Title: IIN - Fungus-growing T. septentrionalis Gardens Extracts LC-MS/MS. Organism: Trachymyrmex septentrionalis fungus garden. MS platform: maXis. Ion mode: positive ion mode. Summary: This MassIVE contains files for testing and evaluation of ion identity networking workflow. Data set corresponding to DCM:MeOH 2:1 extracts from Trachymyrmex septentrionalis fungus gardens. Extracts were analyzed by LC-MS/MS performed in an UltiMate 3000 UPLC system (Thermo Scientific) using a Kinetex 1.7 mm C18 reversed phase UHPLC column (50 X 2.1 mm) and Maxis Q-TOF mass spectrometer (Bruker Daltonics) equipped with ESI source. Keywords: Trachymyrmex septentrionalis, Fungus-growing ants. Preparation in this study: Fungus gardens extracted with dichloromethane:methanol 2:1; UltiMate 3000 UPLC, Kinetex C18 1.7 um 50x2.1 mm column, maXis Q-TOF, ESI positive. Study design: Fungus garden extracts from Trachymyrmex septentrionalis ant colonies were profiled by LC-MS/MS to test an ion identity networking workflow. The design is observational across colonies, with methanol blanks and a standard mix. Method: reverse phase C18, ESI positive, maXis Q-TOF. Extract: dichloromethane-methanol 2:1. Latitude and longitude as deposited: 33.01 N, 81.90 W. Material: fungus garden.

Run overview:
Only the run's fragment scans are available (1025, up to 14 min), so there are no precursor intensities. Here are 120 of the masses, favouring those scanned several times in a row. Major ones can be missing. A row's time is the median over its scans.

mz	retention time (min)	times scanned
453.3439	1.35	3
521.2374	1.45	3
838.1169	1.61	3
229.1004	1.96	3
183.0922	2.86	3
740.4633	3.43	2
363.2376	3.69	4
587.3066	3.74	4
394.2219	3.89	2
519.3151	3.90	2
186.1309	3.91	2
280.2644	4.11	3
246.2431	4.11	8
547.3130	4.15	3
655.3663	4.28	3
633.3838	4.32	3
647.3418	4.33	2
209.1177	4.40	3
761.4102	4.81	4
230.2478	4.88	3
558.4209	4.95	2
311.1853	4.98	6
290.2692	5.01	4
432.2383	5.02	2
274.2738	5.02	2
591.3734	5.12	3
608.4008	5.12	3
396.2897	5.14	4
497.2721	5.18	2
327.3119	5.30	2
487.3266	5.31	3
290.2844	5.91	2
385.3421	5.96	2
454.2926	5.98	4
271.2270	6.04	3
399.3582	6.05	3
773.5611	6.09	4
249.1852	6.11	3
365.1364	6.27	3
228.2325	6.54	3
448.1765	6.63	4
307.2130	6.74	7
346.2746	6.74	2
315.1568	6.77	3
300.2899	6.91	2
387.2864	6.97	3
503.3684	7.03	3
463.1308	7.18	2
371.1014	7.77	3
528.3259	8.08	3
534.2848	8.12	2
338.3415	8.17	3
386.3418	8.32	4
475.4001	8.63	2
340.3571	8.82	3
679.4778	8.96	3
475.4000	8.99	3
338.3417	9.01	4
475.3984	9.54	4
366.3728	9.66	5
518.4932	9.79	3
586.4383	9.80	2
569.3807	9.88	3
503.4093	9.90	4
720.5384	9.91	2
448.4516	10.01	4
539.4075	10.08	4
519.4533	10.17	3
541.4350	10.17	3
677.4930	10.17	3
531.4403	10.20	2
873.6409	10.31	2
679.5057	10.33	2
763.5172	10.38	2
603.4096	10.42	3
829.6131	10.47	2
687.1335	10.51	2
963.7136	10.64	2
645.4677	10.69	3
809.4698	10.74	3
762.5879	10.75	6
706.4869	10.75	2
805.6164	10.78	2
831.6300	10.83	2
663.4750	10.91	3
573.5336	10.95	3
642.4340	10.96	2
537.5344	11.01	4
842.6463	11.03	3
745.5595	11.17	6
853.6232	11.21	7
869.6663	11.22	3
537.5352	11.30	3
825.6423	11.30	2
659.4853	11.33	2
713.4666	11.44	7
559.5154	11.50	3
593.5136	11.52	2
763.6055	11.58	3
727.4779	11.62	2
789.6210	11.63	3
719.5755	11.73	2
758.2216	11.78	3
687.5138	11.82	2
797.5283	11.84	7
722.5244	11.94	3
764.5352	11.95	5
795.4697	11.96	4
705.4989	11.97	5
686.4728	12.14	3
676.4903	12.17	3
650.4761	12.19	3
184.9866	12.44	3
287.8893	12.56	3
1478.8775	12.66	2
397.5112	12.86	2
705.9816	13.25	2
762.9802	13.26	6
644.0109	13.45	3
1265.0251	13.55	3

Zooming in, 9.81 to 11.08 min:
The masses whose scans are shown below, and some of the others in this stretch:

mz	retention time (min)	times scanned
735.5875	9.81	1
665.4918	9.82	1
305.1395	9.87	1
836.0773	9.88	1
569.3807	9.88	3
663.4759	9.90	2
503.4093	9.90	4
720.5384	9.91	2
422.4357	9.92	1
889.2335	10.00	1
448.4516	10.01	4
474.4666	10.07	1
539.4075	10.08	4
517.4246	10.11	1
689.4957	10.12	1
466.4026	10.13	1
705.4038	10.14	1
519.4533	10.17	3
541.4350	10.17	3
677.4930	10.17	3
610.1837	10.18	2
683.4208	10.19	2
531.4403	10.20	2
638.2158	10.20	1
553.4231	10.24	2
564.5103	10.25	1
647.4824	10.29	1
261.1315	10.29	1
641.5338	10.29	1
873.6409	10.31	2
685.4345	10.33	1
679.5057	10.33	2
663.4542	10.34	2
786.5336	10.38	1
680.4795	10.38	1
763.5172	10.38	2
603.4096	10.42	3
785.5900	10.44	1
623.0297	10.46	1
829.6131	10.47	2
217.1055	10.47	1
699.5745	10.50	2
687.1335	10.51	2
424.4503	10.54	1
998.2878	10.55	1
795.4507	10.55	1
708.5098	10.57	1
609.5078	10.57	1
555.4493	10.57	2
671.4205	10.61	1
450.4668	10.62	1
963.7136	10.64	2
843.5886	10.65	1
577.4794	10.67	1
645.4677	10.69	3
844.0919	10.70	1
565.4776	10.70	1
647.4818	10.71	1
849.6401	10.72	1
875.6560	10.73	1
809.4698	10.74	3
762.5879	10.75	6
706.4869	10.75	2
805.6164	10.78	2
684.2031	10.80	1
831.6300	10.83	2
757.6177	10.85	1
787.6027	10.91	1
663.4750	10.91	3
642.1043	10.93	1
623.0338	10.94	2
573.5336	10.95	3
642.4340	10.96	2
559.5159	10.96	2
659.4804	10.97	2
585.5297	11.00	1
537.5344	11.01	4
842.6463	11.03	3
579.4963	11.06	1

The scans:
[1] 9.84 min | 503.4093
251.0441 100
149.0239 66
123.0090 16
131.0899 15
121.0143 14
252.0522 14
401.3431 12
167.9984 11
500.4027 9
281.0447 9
Ion formula probably C32H55O4+. Some main peaks are unassigned, so the spectrum may be mixed.

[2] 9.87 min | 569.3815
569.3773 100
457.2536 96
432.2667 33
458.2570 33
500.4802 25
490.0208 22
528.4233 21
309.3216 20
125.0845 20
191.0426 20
Ion formula C33H54NaO6+; adduct and structure open. This ion alone may not settle the call. Some main peaks are unassigned, so the spectrum may be mixed.

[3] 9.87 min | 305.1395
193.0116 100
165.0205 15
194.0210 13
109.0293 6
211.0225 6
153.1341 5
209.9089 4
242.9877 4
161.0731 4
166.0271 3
Ion formula probably C17H21O5+. Confidence 0.75.
Peaks:
193.0116 C9H5O5+
109.0293 C6H5O2+

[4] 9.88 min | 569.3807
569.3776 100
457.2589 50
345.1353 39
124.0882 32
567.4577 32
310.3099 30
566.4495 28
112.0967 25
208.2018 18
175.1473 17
Ion formula C33H54NaO6+; adduct and structure open. This ion alone may not settle the call. Some main peaks are unassigned, so the spectrum may be mixed.

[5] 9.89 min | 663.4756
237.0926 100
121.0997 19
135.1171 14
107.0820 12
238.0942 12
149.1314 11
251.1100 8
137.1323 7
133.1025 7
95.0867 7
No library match. No formula scored well. Fragments with one fitting formula: 137.1323 C10H17+, 135.1171 C10H15+, 95.0867 C7H11+.

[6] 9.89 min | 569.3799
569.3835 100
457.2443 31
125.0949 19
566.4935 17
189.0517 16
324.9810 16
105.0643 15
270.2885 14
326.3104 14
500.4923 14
Ion formula C33H54NaO6+; adduct and structure open. This ion alone may not settle the call.

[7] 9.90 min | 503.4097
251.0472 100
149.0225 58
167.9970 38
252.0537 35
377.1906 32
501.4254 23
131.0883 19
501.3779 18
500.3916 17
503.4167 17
Ion formula probably C32H55O4+.

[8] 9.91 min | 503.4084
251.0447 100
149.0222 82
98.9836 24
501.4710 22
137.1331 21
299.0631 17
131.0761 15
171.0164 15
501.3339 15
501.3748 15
Ion formula probably C32H55O4+. Some main peaks are unassigned, so the spectrum may be mixed.

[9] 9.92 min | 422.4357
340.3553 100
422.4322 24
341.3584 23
Likely N-cyclohexyldocosanamide, CCCCCCCCCCCCCCCCCCCCCC(=O)NC1CCCCC1 or a close isomer (C28H55NO, [M+H]+). Confidence 0.74. Likely class: Fatty Acyls.
Peaks:
422.4322 precursor
340.3553 C22H46NO+

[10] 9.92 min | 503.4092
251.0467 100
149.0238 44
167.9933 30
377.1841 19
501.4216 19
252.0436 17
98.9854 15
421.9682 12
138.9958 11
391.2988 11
Ion formula probably C32H55O4+.

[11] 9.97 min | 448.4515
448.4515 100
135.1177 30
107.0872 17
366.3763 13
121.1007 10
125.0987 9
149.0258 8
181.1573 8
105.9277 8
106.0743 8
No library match. No formula scored well. Fragments with one fitting formula: 135.1177 C10H15+.

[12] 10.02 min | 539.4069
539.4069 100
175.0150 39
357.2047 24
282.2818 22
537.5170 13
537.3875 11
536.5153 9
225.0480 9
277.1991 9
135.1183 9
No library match. No formula scored well.

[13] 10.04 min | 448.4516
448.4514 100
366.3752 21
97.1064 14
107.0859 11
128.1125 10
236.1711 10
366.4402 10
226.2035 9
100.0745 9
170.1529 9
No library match. No formula scored well. Fragments with one fitting formula: 107.0859 C8H11+.

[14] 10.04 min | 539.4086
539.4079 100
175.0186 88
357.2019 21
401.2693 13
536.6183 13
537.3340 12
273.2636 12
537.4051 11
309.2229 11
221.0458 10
Ion formula probably C33H56NaO4+. This ion alone may not settle the call.

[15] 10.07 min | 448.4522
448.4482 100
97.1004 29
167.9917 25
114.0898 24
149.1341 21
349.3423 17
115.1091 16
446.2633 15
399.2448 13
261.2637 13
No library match. No formula scored well. Fragments with one fitting formula: 97.1004 C7H13+.

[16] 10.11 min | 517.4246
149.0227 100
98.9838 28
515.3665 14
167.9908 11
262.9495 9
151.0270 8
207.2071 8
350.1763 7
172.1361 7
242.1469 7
Ion formula probably C33H57O4+. Confidence 0.78.
Peaks:
149.0227 C8H5O3+

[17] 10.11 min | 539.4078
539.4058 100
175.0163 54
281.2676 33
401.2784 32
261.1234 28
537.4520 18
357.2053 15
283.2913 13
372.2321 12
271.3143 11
Ion formula probably C33H56NaO4+. This ion alone may not settle the call.

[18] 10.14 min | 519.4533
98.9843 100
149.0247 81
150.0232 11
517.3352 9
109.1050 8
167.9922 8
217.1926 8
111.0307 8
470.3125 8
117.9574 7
Ion formula probably C30H64O4P+. Confidence 0.57.
Peaks:
98.9843 H4O4P+
Possible structures for C30H63O4P [M+H]+ (probability):
0.20 tris-decyl phosphate, CCCCCCCCCCOP(=O)(OCCCCCCCCCC)OCCCCCCCCCC
0.03 tris(3-propylheptyl) phosphate, CCCCC(CCC)CCOP(=O)(OCCC(CCC)CCCC)OCCC(CCC)CCCC
0.77 not listed

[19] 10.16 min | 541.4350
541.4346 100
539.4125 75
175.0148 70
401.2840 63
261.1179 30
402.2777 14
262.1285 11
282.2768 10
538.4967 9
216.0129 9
Ion formula probably C30H63NaO4P+. This ion alone may not settle the call.

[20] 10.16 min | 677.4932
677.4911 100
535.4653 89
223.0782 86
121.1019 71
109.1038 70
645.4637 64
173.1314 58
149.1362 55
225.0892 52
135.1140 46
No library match. No formula scored well. Precursor loses CH4O to 645.4637. Fragments with one fitting formula: 121.1019 C9H13+.

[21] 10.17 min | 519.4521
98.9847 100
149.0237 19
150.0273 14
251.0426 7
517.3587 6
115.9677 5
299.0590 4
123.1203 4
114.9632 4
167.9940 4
Ion formula probably C30H64O4P+. Confidence 0.79.
Peaks:
98.9847 H4O4P+
Possible structures for C30H63O4P [M+H]+ (probability):
0.20 tris-decyl phosphate, CCCCCCCCCCOP(=O)(OCCCCCCCCCC)OCCCCCCCCCC
0.80 not listed

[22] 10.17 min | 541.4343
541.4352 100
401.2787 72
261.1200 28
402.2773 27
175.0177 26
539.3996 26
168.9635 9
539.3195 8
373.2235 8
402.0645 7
Ion formula probably C30H63NaO4P+. This ion alone may not settle the call.

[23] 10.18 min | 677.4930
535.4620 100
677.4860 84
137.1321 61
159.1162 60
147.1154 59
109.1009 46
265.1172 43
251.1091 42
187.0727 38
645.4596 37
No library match. No formula scored well. Fragments with one fitting formula: 137.1321 C10H17+, 109.1009 C8H13+.

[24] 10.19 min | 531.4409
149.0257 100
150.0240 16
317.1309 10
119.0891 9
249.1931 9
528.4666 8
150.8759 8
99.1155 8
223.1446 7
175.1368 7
Ion formula probably C34H59O4+. This scan alone may not settle the call. Some main peaks are unassigned, so the spectrum may be mixed.

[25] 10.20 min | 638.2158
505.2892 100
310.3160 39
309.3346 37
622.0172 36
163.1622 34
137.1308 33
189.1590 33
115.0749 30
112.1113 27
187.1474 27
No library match. No formula scored well. Fragments with one fitting formula: 112.1113 C7H14N+.

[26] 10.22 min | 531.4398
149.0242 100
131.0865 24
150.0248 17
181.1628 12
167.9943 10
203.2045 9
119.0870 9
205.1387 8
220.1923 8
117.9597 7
Ion formula probably C34H59O4+. Confidence 0.80. Likely class: Benzene and substituted derivatives.
Peaks:
149.0242 C8H5O3+
131.0865 C10H11+

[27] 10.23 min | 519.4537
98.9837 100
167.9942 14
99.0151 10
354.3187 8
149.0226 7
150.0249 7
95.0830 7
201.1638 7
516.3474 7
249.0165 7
Ion formula probably C30H64O4P+. Confidence 0.57. Likely class: Organic phosphoric acids and derivatives.
Peaks:
201.1638 C15H21+
98.9837 H4O4P+
Possible structures for C30H63O4P [M+H]+ (probability):
0.38 tris-decyl phosphate, CCCCCCCCCCOP(=O)(OCCCCCCCCCC)OCCCCCCCCCC
0.62 not listed

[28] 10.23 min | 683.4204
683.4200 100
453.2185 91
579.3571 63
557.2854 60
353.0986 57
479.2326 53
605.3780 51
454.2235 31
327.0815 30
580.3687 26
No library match. No formula scored well. Precursor loses C6H6 to 605.3780.

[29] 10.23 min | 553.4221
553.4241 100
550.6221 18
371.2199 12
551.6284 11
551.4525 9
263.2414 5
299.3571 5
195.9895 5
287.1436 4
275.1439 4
Ion formula probably C34H58NaO4+. This ion alone may not settle the call.

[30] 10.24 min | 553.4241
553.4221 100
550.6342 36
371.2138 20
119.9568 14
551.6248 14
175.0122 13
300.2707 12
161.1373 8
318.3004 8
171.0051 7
Ion formula probably C34H58NaO4+. This ion alone may not settle the call. Some main peaks are unassigned, so the spectrum may be mixed.

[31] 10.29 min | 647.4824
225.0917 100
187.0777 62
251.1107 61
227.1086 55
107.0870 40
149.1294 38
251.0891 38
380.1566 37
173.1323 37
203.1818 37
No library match. No formula scored well. Fragments with one fitting formula: 173.1323 C13H17+.

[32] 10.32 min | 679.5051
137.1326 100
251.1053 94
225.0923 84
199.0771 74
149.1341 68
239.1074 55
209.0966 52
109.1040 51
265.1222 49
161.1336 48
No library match. No formula scored well. Fragments with one fitting formula: 161.1336 C12H17+, 137.1326 C10H17+.

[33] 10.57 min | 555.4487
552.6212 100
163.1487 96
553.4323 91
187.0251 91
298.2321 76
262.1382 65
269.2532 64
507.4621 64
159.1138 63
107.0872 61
Ion formula probably C31H65NaO4P+. This scan alone may not settle the call.

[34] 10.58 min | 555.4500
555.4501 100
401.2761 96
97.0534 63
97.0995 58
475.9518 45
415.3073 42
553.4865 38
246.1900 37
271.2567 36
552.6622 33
Ion formula probably C31H65NaO4P+. This scan alone may not settle the call. Some main peaks are unassigned, so the spectrum may be mixed.

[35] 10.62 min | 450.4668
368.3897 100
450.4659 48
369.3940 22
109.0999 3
Ion formula C30H60NO+; adduct and structure open. Confidence 0.90.
Peaks:
450.4659 precursor
368.3897 C24H50NO+
Possible structures for C30H59NO [M+H]+ (probability):
0.10 CCCCCCCCCCCCCCCCCCCCCCCC(=O)NC1CCCCC1 (in silico)
0.90 not listed

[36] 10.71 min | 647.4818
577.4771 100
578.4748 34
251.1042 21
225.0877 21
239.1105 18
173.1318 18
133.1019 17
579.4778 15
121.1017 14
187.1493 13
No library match. No formula scored well. Fragments with one fitting formula: 133.1019 C10H13+, 121.1017 C9H13+.

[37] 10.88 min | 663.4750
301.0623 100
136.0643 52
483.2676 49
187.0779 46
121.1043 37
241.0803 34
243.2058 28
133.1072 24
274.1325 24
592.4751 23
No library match. No formula scored well.

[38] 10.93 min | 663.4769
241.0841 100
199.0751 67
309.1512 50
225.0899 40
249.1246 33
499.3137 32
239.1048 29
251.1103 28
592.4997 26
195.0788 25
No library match. No formula scored well.

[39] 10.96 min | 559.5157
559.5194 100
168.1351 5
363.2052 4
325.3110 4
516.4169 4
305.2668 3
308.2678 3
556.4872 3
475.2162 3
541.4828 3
Ion formula probably C34H68N2NaO2+. This ion alone may not settle the call.

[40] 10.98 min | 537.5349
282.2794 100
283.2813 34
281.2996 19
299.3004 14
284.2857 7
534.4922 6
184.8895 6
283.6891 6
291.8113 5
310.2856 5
Tentatively N-[2-(hexadecanoylamino)ethyl]hexadecanamide, CCCCCCCCCCCCCCCC(=O)NCCNC(=O)CCCCCCCCCCCCCCC or a related isomer (C34H68N2O2, [M+H]+). Confidence 0.52. Likely class: Fatty Acyls.
Peaks:
282.2794 C18H36NO+
Possible structures for C34H68N2O2 [M+H]+ (probability):
0.40 N-[2-(hexadecanoylamino)ethyl]hexadecanamide, CCCCCCCCCCCCCCCC(=O)NCCNC(=O)CCCCCCCCCCCCCCC
0.60 not listed

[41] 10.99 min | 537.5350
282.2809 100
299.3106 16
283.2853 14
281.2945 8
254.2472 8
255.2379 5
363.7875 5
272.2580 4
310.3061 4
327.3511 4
Tentatively N-[2-(hexadecanoylamino)ethyl]hexadecanamide, CCCCCCCCCCCCCCCC(=O)NCCNC(=O)CCCCCCCCCCCCCCC or a related isomer (C34H68N2O2, [M+H]+). Confidence 0.52. Likely class: Fatty Acyls.
Peaks:
282.2809 C18H36NO+
281.2945 C18H37N2+
272.2580 C16H34NO2+
254.2472 C16H32NO+
Possible structures for C34H68N2O2 [M+H]+ (probability):
0.40 N-[2-(hexadecanoylamino)ethyl]hexadecanamide, CCCCCCCCCCCCCCCC(=O)NCCNC(=O)CCCCCCCCCCCCCCC
0.60 not listed

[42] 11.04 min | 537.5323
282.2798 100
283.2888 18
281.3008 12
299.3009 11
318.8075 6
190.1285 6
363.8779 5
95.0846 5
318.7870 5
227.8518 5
Tentatively N-[2-(hexadecanoylamino)ethyl]hexadecanamide, CCCCCCCCCCCCCCCC(=O)NCCNC(=O)CCCCCCCCCCCCCCC or a related isomer (C34H68N2O2, [M+H]+). Confidence 0.65. Likely class: Fatty Acyls. This scan alone may not settle the call.
Peaks:
282.2798 C18H36NO+
95.0846 C7H11+

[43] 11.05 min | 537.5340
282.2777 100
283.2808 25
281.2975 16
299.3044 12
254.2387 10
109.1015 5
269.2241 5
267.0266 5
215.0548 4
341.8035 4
Tentatively N-[2-(hexadecanoylamino)ethyl]hexadecanamide, CCCCCCCCCCCCCCCC(=O)NCCNC(=O)CCCCCCCCCCCCCCC or a related isomer (C34H68N2O2, [M+H]+). This scan alone may not settle the call. Confidence 0.67.
Peaks:
299.3044 C18H39N2O+
282.2777 C18H36NO+
109.1015 C8H13+

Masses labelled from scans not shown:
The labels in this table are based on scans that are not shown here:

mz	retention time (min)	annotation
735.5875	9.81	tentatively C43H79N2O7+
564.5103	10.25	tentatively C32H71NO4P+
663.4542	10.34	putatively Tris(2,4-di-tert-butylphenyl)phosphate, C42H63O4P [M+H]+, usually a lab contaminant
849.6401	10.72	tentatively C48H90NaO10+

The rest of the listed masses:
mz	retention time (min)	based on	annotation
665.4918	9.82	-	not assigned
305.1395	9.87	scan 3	tentatively C17H21O5+
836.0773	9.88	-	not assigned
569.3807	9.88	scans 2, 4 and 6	probably C33H54NaO6+ (the spectrum may be mixed)
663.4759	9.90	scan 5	not assigned
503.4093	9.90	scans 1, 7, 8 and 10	tentatively C32H55O4+ (the spectrum may be mixed)
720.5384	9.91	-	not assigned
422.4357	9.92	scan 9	likely N-cyclohexyldocosanamide or an isomer, C28H55NO [M+H]+, usually a lab contaminant
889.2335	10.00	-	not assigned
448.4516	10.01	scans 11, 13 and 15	not assigned
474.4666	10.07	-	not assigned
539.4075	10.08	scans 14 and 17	tentatively C33H56NaO4+
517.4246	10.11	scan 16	tentatively C33H57O4+
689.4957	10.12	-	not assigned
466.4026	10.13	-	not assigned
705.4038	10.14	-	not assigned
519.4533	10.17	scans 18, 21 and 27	tentatively C30H64O4P+
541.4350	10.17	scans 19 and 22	tentatively C30H63NaO4P+
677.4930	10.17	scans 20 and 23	not assigned
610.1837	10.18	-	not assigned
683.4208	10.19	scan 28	not assigned
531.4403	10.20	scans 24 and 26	tentatively C34H59O4+ (the spectrum may be mixed)
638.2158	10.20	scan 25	not assigned
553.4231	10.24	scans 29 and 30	tentatively C34H58NaO4+
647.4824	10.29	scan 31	not assigned
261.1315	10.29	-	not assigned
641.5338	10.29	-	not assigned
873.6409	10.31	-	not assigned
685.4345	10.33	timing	probably [M+Na]+ of the molecule that gives 663.4542 (putatively Tris(2,4-di-tert-butylphenyl)phosphate), usually a lab contaminant
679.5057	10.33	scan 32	not assigned
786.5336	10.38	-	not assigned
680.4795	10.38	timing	probably [M+NH4]+ of the molecule that gives 663.4542 (putatively Tris(2,4-di-tert-butylphenyl)phosphate), usually a lab contaminant
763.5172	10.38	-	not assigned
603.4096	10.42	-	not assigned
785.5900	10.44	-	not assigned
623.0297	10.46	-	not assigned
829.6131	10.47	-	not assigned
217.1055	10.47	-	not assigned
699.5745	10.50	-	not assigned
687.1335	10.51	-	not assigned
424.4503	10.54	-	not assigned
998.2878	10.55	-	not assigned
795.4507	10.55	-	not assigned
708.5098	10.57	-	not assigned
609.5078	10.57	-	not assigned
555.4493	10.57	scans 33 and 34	tentatively C31H65NaO4P+
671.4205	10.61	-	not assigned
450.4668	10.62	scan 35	C30H60NO+
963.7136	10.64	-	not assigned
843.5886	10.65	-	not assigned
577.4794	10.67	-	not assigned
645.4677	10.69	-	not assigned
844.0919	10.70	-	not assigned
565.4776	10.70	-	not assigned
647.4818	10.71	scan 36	not assigned
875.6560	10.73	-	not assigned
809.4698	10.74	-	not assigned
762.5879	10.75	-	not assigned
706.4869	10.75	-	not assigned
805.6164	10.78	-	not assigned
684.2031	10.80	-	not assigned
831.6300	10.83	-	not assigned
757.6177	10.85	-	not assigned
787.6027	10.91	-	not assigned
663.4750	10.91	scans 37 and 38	not assigned
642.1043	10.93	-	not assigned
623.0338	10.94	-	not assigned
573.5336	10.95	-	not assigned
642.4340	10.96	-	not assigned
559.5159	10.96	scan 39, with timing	probably [M+Na]+ of the molecule that gives 537.5344 (tentatively N-[2-(hexadecanoylamino)ethyl]hexadecanamide or an isomer), usually a lab contaminant
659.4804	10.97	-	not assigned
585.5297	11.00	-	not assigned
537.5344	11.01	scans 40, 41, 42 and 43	tentatively N-[2-(hexadecanoylamino)ethyl]hexadecanamide or an isomer, C34H68N2O2 [M+H]+, usually a lab contaminant
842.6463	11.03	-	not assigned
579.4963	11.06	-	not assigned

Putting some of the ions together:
- At 10.34 min, 3 masses probably come from one molecule, putatively Tris(2,4-di-tert-butylphenyl)phosphate (C42H63O4P), usually a lab contaminant: 663.4542 [M+H]+, 685.4345 [M+Na]+ and 680.4795 [M+NH4]+.
- At 11.01 min, 2 masses probably come from one molecule, tentatively N-[2-(hexadecanoylamino)ethyl]hexadecanamide or an isomer (C34H68N2O2), usually a lab contaminant: 537.5344 [M+H]+ and 559.5159 [M+Na]+.